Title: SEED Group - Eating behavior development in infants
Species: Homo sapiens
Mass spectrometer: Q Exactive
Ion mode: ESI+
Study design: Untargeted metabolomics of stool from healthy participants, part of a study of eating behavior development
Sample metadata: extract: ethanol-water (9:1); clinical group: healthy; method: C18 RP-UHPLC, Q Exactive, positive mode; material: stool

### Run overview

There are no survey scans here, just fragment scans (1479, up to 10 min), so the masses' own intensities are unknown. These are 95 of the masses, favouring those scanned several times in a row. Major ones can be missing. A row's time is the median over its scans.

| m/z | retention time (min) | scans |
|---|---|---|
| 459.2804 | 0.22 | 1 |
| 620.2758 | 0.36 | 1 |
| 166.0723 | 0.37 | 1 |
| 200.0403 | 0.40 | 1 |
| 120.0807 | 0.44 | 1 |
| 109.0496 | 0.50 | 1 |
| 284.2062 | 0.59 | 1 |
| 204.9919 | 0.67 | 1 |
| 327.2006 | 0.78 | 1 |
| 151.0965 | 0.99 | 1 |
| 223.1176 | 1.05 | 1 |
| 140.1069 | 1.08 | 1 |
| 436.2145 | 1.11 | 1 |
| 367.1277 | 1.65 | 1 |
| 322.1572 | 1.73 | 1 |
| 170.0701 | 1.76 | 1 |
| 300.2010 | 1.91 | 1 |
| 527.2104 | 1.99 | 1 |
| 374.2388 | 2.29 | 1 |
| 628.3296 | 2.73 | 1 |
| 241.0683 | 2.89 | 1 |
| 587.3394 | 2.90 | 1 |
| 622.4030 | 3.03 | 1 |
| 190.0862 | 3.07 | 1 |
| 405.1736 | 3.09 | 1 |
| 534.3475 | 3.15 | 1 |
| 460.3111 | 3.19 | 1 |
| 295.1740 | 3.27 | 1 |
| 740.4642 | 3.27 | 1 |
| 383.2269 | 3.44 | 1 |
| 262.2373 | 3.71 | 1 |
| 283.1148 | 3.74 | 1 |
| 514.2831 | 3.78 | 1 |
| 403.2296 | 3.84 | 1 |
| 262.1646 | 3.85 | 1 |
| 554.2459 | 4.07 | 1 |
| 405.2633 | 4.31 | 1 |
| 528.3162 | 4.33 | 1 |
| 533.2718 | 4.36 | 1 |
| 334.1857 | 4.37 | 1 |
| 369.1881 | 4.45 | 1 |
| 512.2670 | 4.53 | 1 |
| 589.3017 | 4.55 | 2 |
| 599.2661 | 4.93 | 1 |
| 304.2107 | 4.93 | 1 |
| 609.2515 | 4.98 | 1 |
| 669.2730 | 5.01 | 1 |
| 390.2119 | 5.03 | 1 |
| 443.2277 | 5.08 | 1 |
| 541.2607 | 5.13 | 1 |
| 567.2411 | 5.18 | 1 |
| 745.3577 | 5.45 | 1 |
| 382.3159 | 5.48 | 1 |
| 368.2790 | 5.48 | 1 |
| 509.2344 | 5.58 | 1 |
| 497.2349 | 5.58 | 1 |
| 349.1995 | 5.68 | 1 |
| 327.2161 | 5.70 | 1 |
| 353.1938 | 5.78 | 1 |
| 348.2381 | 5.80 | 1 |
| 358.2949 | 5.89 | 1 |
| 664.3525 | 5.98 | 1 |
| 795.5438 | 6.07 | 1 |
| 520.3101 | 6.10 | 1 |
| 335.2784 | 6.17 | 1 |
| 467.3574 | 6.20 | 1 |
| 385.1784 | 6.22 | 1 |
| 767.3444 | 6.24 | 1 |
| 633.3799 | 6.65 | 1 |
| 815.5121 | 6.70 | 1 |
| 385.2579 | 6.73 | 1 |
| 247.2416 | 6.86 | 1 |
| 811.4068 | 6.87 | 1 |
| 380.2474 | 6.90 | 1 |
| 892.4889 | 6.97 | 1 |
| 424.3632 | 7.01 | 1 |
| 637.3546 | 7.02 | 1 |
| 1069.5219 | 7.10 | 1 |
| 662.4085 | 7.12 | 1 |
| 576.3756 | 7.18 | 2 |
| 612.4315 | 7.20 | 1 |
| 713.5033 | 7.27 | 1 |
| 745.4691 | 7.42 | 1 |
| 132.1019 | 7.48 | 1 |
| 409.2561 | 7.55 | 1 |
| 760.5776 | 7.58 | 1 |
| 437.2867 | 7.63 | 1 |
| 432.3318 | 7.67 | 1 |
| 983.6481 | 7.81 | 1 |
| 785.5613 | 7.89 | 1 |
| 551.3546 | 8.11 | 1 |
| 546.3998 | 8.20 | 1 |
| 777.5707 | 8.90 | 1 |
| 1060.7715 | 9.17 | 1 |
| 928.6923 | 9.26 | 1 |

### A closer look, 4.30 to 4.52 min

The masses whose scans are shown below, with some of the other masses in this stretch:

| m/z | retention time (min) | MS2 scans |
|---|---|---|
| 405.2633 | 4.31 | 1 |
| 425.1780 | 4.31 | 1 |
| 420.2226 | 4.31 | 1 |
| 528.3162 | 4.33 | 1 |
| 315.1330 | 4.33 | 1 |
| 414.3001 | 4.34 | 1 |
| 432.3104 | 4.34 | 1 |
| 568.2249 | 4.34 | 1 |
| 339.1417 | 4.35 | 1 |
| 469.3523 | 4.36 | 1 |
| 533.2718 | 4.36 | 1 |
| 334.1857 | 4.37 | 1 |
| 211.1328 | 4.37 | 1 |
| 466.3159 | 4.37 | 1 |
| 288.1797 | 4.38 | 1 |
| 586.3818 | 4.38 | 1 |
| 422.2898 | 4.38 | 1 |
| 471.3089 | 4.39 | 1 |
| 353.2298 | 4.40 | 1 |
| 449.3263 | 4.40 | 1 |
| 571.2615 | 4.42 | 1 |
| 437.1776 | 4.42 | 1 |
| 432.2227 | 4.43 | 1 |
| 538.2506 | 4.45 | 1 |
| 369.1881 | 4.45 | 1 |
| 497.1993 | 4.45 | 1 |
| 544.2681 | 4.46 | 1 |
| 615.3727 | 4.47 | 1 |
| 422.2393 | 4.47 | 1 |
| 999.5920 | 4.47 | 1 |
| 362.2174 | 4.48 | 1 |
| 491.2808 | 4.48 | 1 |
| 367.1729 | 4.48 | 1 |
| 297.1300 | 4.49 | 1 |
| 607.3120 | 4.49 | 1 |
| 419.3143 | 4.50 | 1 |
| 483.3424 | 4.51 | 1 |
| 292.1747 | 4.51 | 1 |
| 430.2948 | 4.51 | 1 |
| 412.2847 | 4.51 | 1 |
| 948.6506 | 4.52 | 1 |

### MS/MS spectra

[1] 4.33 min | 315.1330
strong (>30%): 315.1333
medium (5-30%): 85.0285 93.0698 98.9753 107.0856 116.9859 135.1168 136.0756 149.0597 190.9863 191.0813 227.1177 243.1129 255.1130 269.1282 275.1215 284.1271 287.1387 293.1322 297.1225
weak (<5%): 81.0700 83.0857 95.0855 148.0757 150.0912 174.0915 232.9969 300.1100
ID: C17H19N2O4+; most likely C17H18N2O4 as [M+H]+. No structure assigned. This scan alone may not settle the call. Estimated probability 0.73.
Peaks:
  m/z 81.0700 C6H9+
  m/z 83.0857 C6H11+
  m/z 85.0285 C4H5O2+
  m/z 93.0698 C7H9+
  m/z 95.0855 C7H11+
  m/z 107.0856 C8H11+
  m/z 135.1168 C10H15+ loss of C7H4N2O4
  m/z 136.0756 C8H10NO+ loss of C9H9NO3
  m/z 148.0757 C9H10NO+ loss of C8H9NO3
  m/z 149.0597 C9H9O2+ loss of C8H10N2O2
  m/z 150.0912 C9H12NO+ loss of C8H7NO3
  m/z 174.0915 C11H12NO+ loss of C6H7NO3
  m/z 191.0813 C10H11N2O2+ loss of C7H8O2
  m/z 227.1177 C14H15N2O+ loss of C3H4O3
  m/z 243.1129 C14H15N2O2+ loss of C3H4O2
  m/z 255.1130 C15H15N2O2+ loss of C2H4O2
  m/z 269.1282 C16H17N2O2+ loss of CH2O2
  m/z 287.1387 C16H19N2O3+ loss of CO
  m/z 297.1225 C17H17N2O3+ loss of H2O
  m/z 300.1100 C16H16N2O4+•
  m/z 315.1333 precursor

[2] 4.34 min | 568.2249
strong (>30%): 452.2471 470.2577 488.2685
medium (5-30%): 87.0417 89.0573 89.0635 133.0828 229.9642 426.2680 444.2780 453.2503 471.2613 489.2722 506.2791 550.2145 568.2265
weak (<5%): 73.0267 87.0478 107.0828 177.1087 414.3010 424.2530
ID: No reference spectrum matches. Formula: undetermined. Mass differences fit H2O to 550.2145, SO3 to 488.2685.

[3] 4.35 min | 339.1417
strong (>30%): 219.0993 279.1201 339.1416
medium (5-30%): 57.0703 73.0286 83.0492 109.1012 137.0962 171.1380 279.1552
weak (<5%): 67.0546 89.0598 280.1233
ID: C15H24NaO7+; most likely C15H24O7 as [M+Na]+. No structure assigned. This scan alone may not settle the call. Estimated probability 0.76.
Peaks:
  m/z 57.0703 C4H9+
  m/z 73.0286 C3H5O2+
  m/z 83.0492 C5H7O+
  m/z 109.1012 C8H13+
  m/z 137.0962 C9H13O+
  m/z 171.1380 C10H19O2+ loss of C5H5NaO5
  m/z 219.0993 C11H16NaO3+ loss of C4H8O4
  m/z 279.1201 C13H20NaO5+ loss of C2H4O2
  m/z 339.1416 precursor
Chance of each structure for C15H24O7 [M+Na]+:
  CC(=O)OC(C)C1OC(OC(C)=O)C(C)C(OC(C)=O)C1C 7%
  CC(=O)OC(C)C1OC(OC(C)=O)C(OC(C)=O)C(C)C1C 4%
  CC(=O)OC1OC(C(C)C)C(C)C(OC(C)=O)C1OC(C)=O 4%
  not listed 85%

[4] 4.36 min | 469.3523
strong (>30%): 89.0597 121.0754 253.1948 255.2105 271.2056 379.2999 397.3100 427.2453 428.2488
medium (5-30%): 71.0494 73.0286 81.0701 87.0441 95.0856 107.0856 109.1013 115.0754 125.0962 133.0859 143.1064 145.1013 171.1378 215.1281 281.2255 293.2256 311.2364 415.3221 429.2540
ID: Best ion formula, uncertain: C27H49O6+. Estimated probability 0.59.
Peaks:
  m/z 71.0494 C4H7O+
  m/z 73.0286 C3H5O2+
  m/z 81.0701 C6H9+
  m/z 87.0441 C4H7O2+
  m/z 95.0856 C7H11+
  m/z 107.0856 C8H11+
  m/z 109.1013 C8H13+
  m/z 115.0754 C6H11O2+
  m/z 125.0962 C8H13O+
  m/z 143.1064 C8H15O2+
  m/z 145.1013 C11H13+
  m/z 171.1378 C10H19O2+
  m/z 215.1281 C11H19O4+
  m/z 253.1948 C19H25+
  m/z 255.2105 C19H27+
  m/z 379.2999 C27H39O+
  m/z 397.3100 C27H41O2+
  m/z 415.3221 C27H43O3+ loss of 3 H2O

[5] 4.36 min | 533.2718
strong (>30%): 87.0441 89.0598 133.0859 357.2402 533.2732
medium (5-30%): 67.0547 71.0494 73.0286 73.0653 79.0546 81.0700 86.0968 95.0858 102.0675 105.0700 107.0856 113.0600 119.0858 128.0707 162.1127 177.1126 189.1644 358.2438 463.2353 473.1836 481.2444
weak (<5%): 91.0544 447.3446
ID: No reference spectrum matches. Formula: undetermined. Mass differences fit C6H8O6 to 357.2402. Fragments with one fitting formula: 162.1127 C7H16NO3+, 128.0707 C6H10NO2+, 119.0858 C9H11+, 113.0600 C6H9O2+, 107.0856 C8H11+, 105.0700 C8H9+, 95.0858 C7H11+, 91.0544 C7H7+, 89.0598 C4H9O2+, 87.0441 C4H7O2+, 86.0968 C5H12N+, 81.0700 C6H9+, 79.0546 C6H7+, 73.0653 C4H9O+, 73.0286 C3H5O2+, 71.0494 C4H7O+, 67.0547 C5H7+.

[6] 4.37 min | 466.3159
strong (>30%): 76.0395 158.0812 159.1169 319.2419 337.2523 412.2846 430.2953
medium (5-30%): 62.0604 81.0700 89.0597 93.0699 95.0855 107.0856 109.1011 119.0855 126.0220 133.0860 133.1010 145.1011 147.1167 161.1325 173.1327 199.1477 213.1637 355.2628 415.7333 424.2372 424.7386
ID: Tentatively glycohyocholic acid, CC(CCC(=O)NCC(=O)O)C1CCC2C3C(O)C(O)C4CC(O)CCC4(C)C3CCC12C (C26H43NO6, [M+H]+). Estimated probability 0.66. Class: Steroids and steroid derivatives.
Peaks:
  m/z 62.0604 C2H8NO+
  m/z 76.0395 C2H6NO2+
  m/z 81.0700 C6H9+
  m/z 93.0699 C7H9+
  m/z 95.0855 C7H11+
  m/z 107.0856 C8H11+
  m/z 109.1011 C8H13+
  m/z 119.0855 C9H11+
  m/z 145.1011 C11H13+
  m/z 147.1167 C11H15+
  m/z 158.0812 C7H12NO3+
  m/z 159.1169 C12H15+
  m/z 161.1325 C12H17+
  m/z 173.1327 C13H17+
  m/z 199.1477 C15H19+
  m/z 213.1637 C16H21+
  m/z 319.2419 C24H31+
  m/z 337.2523 C24H33O+
  m/z 355.2628 C24H35O2+
  m/z 412.2846 C26H38NO3+ loss of 3 H2O
  m/z 430.2953 C26H40NO4+ loss of 2 H2O
Chance of each structure for C26H43NO6 [M+H]+:
  glycohyocholic acid, CC(CCC(=O)NCC(=O)O)C1CCC2C3C(O)C(O)C4CC(O)CCC4(C)C3CCC12C 66%
  not listed 34%

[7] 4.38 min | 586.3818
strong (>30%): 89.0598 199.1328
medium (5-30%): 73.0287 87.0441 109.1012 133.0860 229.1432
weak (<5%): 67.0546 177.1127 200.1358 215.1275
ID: C27H56NO12+; most likely C27H52O12 as [M+NH4]+. No structure assigned. Estimated probability 0.79.
Peaks:
  m/z 67.0546 C5H7+
  m/z 73.0287 C3H5O2+
  m/z 87.0441 C4H7O2+
  m/z 89.0598 C4H9O2+
  m/z 109.1012 C8H13+
  m/z 177.1127 C8H17O4+
  m/z 199.1328 C11H19O3+
  m/z 229.1432 C12H21O4+

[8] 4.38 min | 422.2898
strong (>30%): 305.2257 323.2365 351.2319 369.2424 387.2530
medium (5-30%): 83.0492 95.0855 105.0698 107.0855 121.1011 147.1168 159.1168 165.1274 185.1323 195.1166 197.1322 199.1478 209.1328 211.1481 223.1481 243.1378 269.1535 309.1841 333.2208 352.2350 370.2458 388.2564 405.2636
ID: [M+NH4]+ of C24H36O5; a weak lead is 3a-7,12-diketo-cholanic-acid, CC(CCC(=O)O)C1CCC2C3C(=O)CC4CC(O)CCC4(C)C3CC(=O)C12C or something close to it. Estimated probability 0.64. Class: Steroids and steroid derivatives.
Peaks:
  m/z 83.0492 C5H7O+
  m/z 95.0855 C7H11+
  m/z 105.0698 C8H9+
  m/z 107.0855 C8H11+
  m/z 121.1011 C9H13+
  m/z 147.1168 C11H15+
  m/z 159.1168 C12H15+
  m/z 165.1274 C11H17O+
  m/z 185.1323 C14H17+
  m/z 195.1166 C15H15+
  m/z 197.1322 C15H17+
  m/z 199.1478 C15H19+
  m/z 209.1328 C16H17+
  m/z 211.1481 C16H19+
  m/z 223.1481 C17H19+
  m/z 305.2257 C23H29+
  m/z 309.1841 C21H25O2+
  m/z 323.2365 C23H31O+
  m/z 333.2208 C24H29O+
  m/z 351.2319 C24H31O2+
  m/z 369.2424 C24H33O3+ loss of 2 H2O + NH3
  m/z 387.2530 C24H35O4+ loss of H2O + NH3
  m/z 405.2636 C24H37O5+ loss of NH3
Chance of each structure for C24H36O5 [M+NH4]+:
  3a-7,12-diketo-cholanic-acid, CC(CCC(=O)O)C1CCC2C3C(=O)CC4CC(O)CCC4(C)C3CC(=O)C12C 33%
  3alpha-Hydroxy-1,7-dioxo-5beta-cholan-24-oic Acid, CC(CCC(=O)O)C1CCC2C3C(=O)CC4CC(O)CC(=O)C4(C)C3CCC12C 5%
  CC(CCC(=O)O)C1CCC2C3CC(=O)C4CC(=O)CCC4(C)C3CC(O)C12C 3%
  not listed 59%

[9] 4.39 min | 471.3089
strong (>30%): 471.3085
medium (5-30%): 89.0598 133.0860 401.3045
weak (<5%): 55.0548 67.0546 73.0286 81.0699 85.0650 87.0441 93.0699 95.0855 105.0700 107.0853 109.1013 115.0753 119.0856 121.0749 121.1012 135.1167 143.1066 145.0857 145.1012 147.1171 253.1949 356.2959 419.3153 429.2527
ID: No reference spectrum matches. Formula: undetermined. Fragments with one fitting formula: 147.1171 C11H15+, 145.1012 C11H13+, 145.0857 C7H13O3+, 143.1066 C8H15O2+, 135.1167 C10H15+, 121.1012 C9H13+, 119.0856 C9H11+, 115.0753 C6H11O2+, 109.1013 C8H13+, 107.0853 C8H11+, 105.0700 C8H9+, 95.0855 C7H11+, 93.0699 C7H9+, 89.0598 C4H9O2+, 87.0441 C4H7O2+, 85.0650 C5H9O+, 81.0699 C6H9+, 73.0286 C3H5O2+, 67.0546 C5H7+, 55.0548 C4H7+.

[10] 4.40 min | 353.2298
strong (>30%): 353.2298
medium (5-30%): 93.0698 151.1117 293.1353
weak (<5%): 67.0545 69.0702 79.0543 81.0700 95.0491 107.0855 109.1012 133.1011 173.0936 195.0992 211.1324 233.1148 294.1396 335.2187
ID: C18H34NaO5+; most likely C18H34O5 as [M+Na]+. No structure assigned. Estimated probability 0.75.
Peaks:
  m/z 67.0545 C5H7+
  m/z 69.0702 C5H9+
  m/z 79.0543 C6H7+
  m/z 81.0700 C6H9+
  m/z 93.0698 C7H9+
  m/z 95.0491 C6H7O+
  m/z 107.0855 C8H11+
  m/z 109.1012 C8H13+
  m/z 151.1117 C10H15O+
  m/z 195.0992 C9H16NaO3+ loss of C9H18O2
  m/z 211.1324 C12H19O3+
  m/z 335.2187 C18H32NaO4+ loss of H2O
  m/z 353.2298 precursor

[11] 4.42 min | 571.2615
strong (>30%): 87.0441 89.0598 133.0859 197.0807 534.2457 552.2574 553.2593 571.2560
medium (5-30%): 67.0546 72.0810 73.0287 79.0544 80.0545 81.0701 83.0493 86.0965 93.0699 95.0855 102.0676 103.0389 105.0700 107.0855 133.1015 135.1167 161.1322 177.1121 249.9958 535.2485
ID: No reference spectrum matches. Formula: undetermined. Fragments with one fitting formula: 161.1322 C12H17+, 135.1167 C10H15+, 107.0855 C8H11+, 105.0700 C8H9+, 103.0389 C4H7O3+, 95.0855 C7H11+, 93.0699 C7H9+, 89.0598 C4H9O2+, 87.0441 C4H7O2+, 86.0965 C5H12N+, 83.0493 C5H7O+, 81.0701 C6H9+, 79.0544 C6H7+, 73.0287 C3H5O2+, 72.0810 C4H10N+, 67.0546 C5H7+.

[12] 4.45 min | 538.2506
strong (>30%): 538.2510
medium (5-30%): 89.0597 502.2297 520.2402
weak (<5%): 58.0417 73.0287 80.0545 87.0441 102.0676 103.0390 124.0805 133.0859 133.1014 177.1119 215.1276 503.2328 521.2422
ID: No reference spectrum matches. Candidate ion formulas, none certain: C23H40NO13+ 0.75. The first would be C23H39NO13 as [M+H]+. Assuming C23H40NO13+: fragment formulas: 520.2402 C23H38NO12+, 502.2297 C23H36NO11+, 177.1119 C8H17O4+, 89.0597 C4H9O2+, 87.0441 C4H7O2+, 73.0287 C3H5O2+. Mass differences fit H2O to 520.2402, 2 H2O to 502.2297.

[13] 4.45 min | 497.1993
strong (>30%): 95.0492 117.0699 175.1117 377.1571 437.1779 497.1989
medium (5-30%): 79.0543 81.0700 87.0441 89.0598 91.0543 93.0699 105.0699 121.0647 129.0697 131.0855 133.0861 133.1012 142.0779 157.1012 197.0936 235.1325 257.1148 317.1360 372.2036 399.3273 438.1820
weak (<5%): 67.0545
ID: C22H34NaO11+; most likely C22H34O11 as [M+Na]+. No structure assigned. Estimated probability 0.80.
Peaks:
  m/z 67.0545 C5H7+
  m/z 79.0543 C6H7+
  m/z 81.0700 C6H9+
  m/z 87.0441 C4H7O2+
  m/z 89.0598 C4H9O2+
  m/z 91.0543 C7H7+
  m/z 93.0699 C7H9+
  m/z 95.0492 C6H7O+
  m/z 105.0699 C8H9+
  m/z 117.0699 C9H9+
  m/z 121.0647 C8H9O+
  m/z 129.0697 C10H9+
  m/z 131.0855 C10H11+
  m/z 157.1012 C12H13+
  m/z 175.1117 C12H15O+
  m/z 197.0936 C12H14NaO+
  m/z 235.1325 C14H19O3+
  m/z 257.1148 C14H18NaO3+
  m/z 317.1360 C16H22NaO5+ loss of C6H12O6
  m/z 377.1571 C18H26NaO7+ loss of C4H8O4
  m/z 437.1779 C20H30NaO9+ loss of C2H4O2
  m/z 497.1989 precursor

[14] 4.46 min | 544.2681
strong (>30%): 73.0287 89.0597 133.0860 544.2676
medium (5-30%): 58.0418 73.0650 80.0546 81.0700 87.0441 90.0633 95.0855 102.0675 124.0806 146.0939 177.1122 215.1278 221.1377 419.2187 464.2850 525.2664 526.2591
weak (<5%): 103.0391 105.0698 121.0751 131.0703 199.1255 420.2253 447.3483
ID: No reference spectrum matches. Candidate ion formulas, none certain: C25H42N3O8S+ 0.25. Mass differences fit H2O to 526.2591. Fragments with one fitting formula: 95.0855 C7H11+, 89.0597 C4H9O2+, 87.0441 C4H7O2+, 81.0700 C6H9+, 73.0650 C4H9O+, 73.0287 C3H5O2+.

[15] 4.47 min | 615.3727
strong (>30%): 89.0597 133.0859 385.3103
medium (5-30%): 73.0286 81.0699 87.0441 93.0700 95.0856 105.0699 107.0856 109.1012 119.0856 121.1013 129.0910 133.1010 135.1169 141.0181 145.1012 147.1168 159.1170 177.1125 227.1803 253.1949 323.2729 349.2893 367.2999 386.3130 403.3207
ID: C32H55O11+; most likely C32H54O11 as [M+H]+. No structure assigned. Estimated probability 0.89. Class: Steroids and steroid derivatives.
Peaks:
  m/z 73.0286 C3H5O2+
  m/z 81.0699 C6H9+
  m/z 87.0441 C4H7O2+
  m/z 89.0597 C4H9O2+
  m/z 93.0700 C7H9+
  m/z 95.0856 C7H11+
  m/z 105.0699 C8H9+
  m/z 107.0856 C8H11+
  m/z 109.1012 C8H13+
  m/z 119.0856 C9H11+
  m/z 121.1013 C9H13+
  m/z 129.0910 C7H13O2+
  m/z 135.1169 C10H15+
  m/z 141.0181 C6H5O4+
  m/z 145.1012 C11H13+
  m/z 147.1168 C11H15+
  m/z 159.1170 C12H15+
  m/z 177.1125 C8H17O4+
  m/z 227.1803 C17H23+
  m/z 253.1949 C19H25+
  m/z 323.2729 C24H35+
  m/z 385.3103 C26H41O2+
  m/z 403.3207 C26H43O3+

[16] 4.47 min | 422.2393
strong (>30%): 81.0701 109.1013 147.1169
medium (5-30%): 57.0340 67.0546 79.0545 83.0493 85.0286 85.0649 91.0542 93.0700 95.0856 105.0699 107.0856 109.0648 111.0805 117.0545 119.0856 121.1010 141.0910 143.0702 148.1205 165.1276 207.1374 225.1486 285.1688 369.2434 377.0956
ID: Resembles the [M+NH4]+ spectrum of 12:4+3O fatty acyl hexoside (O=C(O)CC1CCC(=O)C1CC=CCCOC1OC(CO)C(O)C(O)C1O, m/z 406.2072); the precursor differs by +CH4. Formula C19H32O9, [M+NH4]+. The link is tentative.
Peaks:
  m/z 57.0340 C3H5O+
  m/z 67.0546 C5H7+
  m/z 79.0545 C6H7+
  m/z 81.0701 C6H9+
  m/z 83.0493 C5H7O+
  m/z 85.0286 C4H5O2+
  m/z 85.0649 C5H9O+
  m/z 91.0542 C7H7+
  m/z 93.0700 C7H9+
  m/z 95.0856 C7H11+
  m/z 105.0699 C8H9+
  m/z 107.0856 C8H11+
  m/z 109.0648 C7H9O+
  m/z 109.1013 C8H13+
  m/z 111.0805 C7H11O+
  m/z 119.0856 C9H11+
  m/z 121.1010 C9H13+
  m/z 141.0910 C8H13O2+
  m/z 147.1169 C11H15+
  m/z 165.1276 C11H17O+
  m/z 207.1374 C13H19O2+

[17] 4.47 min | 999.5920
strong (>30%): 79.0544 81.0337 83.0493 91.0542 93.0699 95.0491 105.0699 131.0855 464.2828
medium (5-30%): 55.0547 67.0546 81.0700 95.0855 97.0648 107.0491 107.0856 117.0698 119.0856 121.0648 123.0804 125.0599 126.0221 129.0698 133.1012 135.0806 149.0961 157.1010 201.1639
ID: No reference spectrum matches. Formula: undetermined. Fragments with one fitting formula: 157.1010 C12H13+, 149.0961 C10H13O+, 135.0806 C9H11O+, 131.0855 C10H11+, 129.0698 C10H9+, 125.0599 C7H9O2+, 123.0804 C8H11O+, 121.0648 C8H9O+, 119.0856 C9H11+, 117.0698 C9H9+, 107.0856 C8H11+, 107.0491 C7H7O+, 105.0699 C8H9+, 97.0648 C6H9O+, 95.0855 C7H11+, 95.0491 C6H7O+, 93.0699 C7H9+, 91.0542 C7H7+, 83.0493 C5H7O+, 81.0700 C6H9+, 81.0337 C5H5O+, 79.0544 C6H7+, 67.0546 C5H7+, 55.0547 C4H7+.

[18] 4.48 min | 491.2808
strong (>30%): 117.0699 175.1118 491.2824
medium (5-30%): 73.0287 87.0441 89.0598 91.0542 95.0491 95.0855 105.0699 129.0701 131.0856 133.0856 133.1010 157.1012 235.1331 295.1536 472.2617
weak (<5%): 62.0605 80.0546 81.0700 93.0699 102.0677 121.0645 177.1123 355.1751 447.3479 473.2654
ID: Best ion formula, uncertain: C22H44NaO10+. This ion alone may not settle the call. Estimated probability 0.64.
Peaks:
  m/z 73.0287 C3H5O2+
  m/z 81.0700 C6H9+
  m/z 87.0441 C4H7O2+
  m/z 89.0598 C4H9O2+
  m/z 91.0542 C7H7+
  m/z 93.0699 C7H9+
  m/z 95.0491 C6H7O+
  m/z 95.0855 C7H11+
  m/z 105.0699 C8H9+
  m/z 117.0699 C9H9+
  m/z 121.0645 C8H9O+
  m/z 129.0701 C10H9+
  m/z 131.0856 C10H11+
  m/z 157.1012 C12H13+
  m/z 175.1118 C12H15O+
  m/z 177.1123 C8H17O4+
  m/z 235.1331 C14H19O3+
  m/z 491.2824 precursor

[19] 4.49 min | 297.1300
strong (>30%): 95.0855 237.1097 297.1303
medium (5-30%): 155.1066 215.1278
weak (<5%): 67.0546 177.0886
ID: C13H22NaO6+; most likely C13H22O6 as [M+Na]+. No structure assigned. Estimated probability 0.87.
Peaks:
  m/z 67.0546 C5H7+
  m/z 95.0855 C7H11+
  m/z 155.1066 C9H15O2+ loss of C4H7NaO4
  m/z 215.1278 C11H19O4+ loss of C2H3NaO2
  m/z 237.1097 C11H18NaO4+ loss of C2H4O2
  m/z 297.1303 precursor
Chance of each structure for C13H22O6 [M+Na]+:
  (3,5-diacetyloxy-2,4-dimethylpentyl) acetate, CC(=O)OCC(C)C(OC(C)=O)C(C)COC(C)=O 5%
  2,2-bis(acetyloxymethyl)pentyl acetate, CCCC(COC(C)=O)(COC(C)=O)COC(C)=O 5%
  4,7-diacetyloxyheptyl acetate, CC(=O)OCCCC(CCCOC(C)=O)OC(C)=O 4%
  not listed 86%

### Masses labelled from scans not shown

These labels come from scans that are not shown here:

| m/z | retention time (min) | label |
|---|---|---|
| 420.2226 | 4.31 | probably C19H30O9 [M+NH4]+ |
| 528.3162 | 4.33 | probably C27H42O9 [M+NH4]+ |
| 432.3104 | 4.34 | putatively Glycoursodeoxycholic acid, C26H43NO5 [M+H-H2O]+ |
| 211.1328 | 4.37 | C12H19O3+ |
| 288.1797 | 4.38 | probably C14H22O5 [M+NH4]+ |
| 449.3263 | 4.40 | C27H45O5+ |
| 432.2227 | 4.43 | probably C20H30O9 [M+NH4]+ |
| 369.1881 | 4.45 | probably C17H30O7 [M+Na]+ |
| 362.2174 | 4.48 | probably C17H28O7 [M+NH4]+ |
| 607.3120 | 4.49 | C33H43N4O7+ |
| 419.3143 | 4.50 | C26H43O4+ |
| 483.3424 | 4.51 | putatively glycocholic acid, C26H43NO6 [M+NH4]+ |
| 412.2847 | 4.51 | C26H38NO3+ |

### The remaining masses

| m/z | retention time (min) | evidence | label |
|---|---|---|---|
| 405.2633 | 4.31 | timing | probably [M+H]+ of the molecule that gives 422.2898 (tentatively 3a-7,12-diketo-cholanic-acid or an isomer) |
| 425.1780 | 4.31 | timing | probably [M+Na]+ of the molecule that gives 420.2226 (C19H30O9) |
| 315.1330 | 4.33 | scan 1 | probably C17H18N2O4 [M+H]+ |
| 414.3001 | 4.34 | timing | probably [M+H-2H2O]+ of the molecule that gives 432.3104 (putatively Glycoursodeoxycholic acid) |
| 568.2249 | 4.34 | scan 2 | no label |
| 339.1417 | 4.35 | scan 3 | probably C15H24O7 [M+Na]+ |
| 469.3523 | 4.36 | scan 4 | tentatively C27H49O6+ |
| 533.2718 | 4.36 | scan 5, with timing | probably [M+Na]+ of the molecule that gives 528.3162 (C27H42O9) |
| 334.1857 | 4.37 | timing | probably [M+NH4]+ of the molecule that gives 339.1417 (C15H24O7) |
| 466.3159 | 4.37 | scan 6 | tentatively glycohyocholic acid, C26H43NO6 [M+H]+ |
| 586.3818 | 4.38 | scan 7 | probably C27H52O12 [M+NH4]+ |
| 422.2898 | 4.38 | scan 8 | tentatively 3a-7,12-diketo-cholanic-acid or an isomer, C24H36O5 [M+NH4]+ |
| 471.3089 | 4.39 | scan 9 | no label |
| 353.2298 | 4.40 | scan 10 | probably C18H34O5 [M+Na]+ |
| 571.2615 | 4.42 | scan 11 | no label |
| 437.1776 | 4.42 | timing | probably [M+Na]+ of the molecule that gives 432.2227 (C20H30O9) |
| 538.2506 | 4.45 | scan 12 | no label |
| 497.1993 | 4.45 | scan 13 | probably C22H34O11 [M+Na]+ |
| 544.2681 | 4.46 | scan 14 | no label |
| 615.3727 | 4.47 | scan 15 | probably C32H54O11 [M+H]+ |
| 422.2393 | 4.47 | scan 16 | probably C19H32O9 [M+NH4]+ |
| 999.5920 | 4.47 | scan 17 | no label |
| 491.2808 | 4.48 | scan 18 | tentatively C22H44NaO10+ |
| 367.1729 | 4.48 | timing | probably [M+Na]+ of the molecule that gives 362.2174 (C17H28O7) |
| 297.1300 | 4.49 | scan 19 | probably C13H22O6 [M+Na]+ |
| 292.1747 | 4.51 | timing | probably [M+NH4]+ of the molecule that gives 297.1300 (C13H22O6) |
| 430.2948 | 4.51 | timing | probably [M+H-2H2O]+ of the molecule that gives 483.3424 (putatively glycocholic acid) |
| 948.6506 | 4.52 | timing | probably [2M+NH4]+ of the molecule that gives 483.3424 (putatively glycocholic acid) |

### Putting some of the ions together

- At 4.31 min, 2 masses probably come from one molecule, C19H30O9: 420.2226 [M+NH4]+ and 425.1780 [M+Na]+.
- At 4.33 min, 2 masses probably come from one molecule, C27H42O9: 528.3162 [M+NH4]+ and 533.2718 [M+Na]+.
- At 4.34 min, 2 masses probably come from one molecule, putatively Glycoursodeoxycholic acid (C26H43NO5): 432.3104 [M+H-H2O]+ and 414.3001 [M+H-2H2O]+.
- At 4.35 min, 2 masses probably come from one molecule, C15H24O7: 339.1417 [M+Na]+ and 334.1857 [M+NH4]+.
- At 4.38 min, 2 masses probably come from one molecule, tentatively 3a-7,12-diketo-cholanic-acid or an isomer (C24H36O5): 422.2898 [M+NH4]+ and 405.2633 [M+H]+.
- At 4.43 min, 2 masses probably come from one molecule, C20H30O9: 432.2227 [M+NH4]+ and 437.1776 [M+Na]+.
- At 4.48 min, 2 masses probably come from one molecule, C17H28O7: 362.2174 [M+NH4]+ and 367.1729 [M+Na]+.
- At 4.49 min, 2 masses probably come from one molecule, C13H22O6: 297.1300 [M+Na]+ and 292.1747 [M+NH4]+.
- At 4.51 min, 3 masses probably come from one molecule, putatively glycocholic acid (C26H43NO6): 483.3424 [M+NH4]+, 430.2948 [M+H-2H2O]+ and 948.6506 [2M+NH4]+.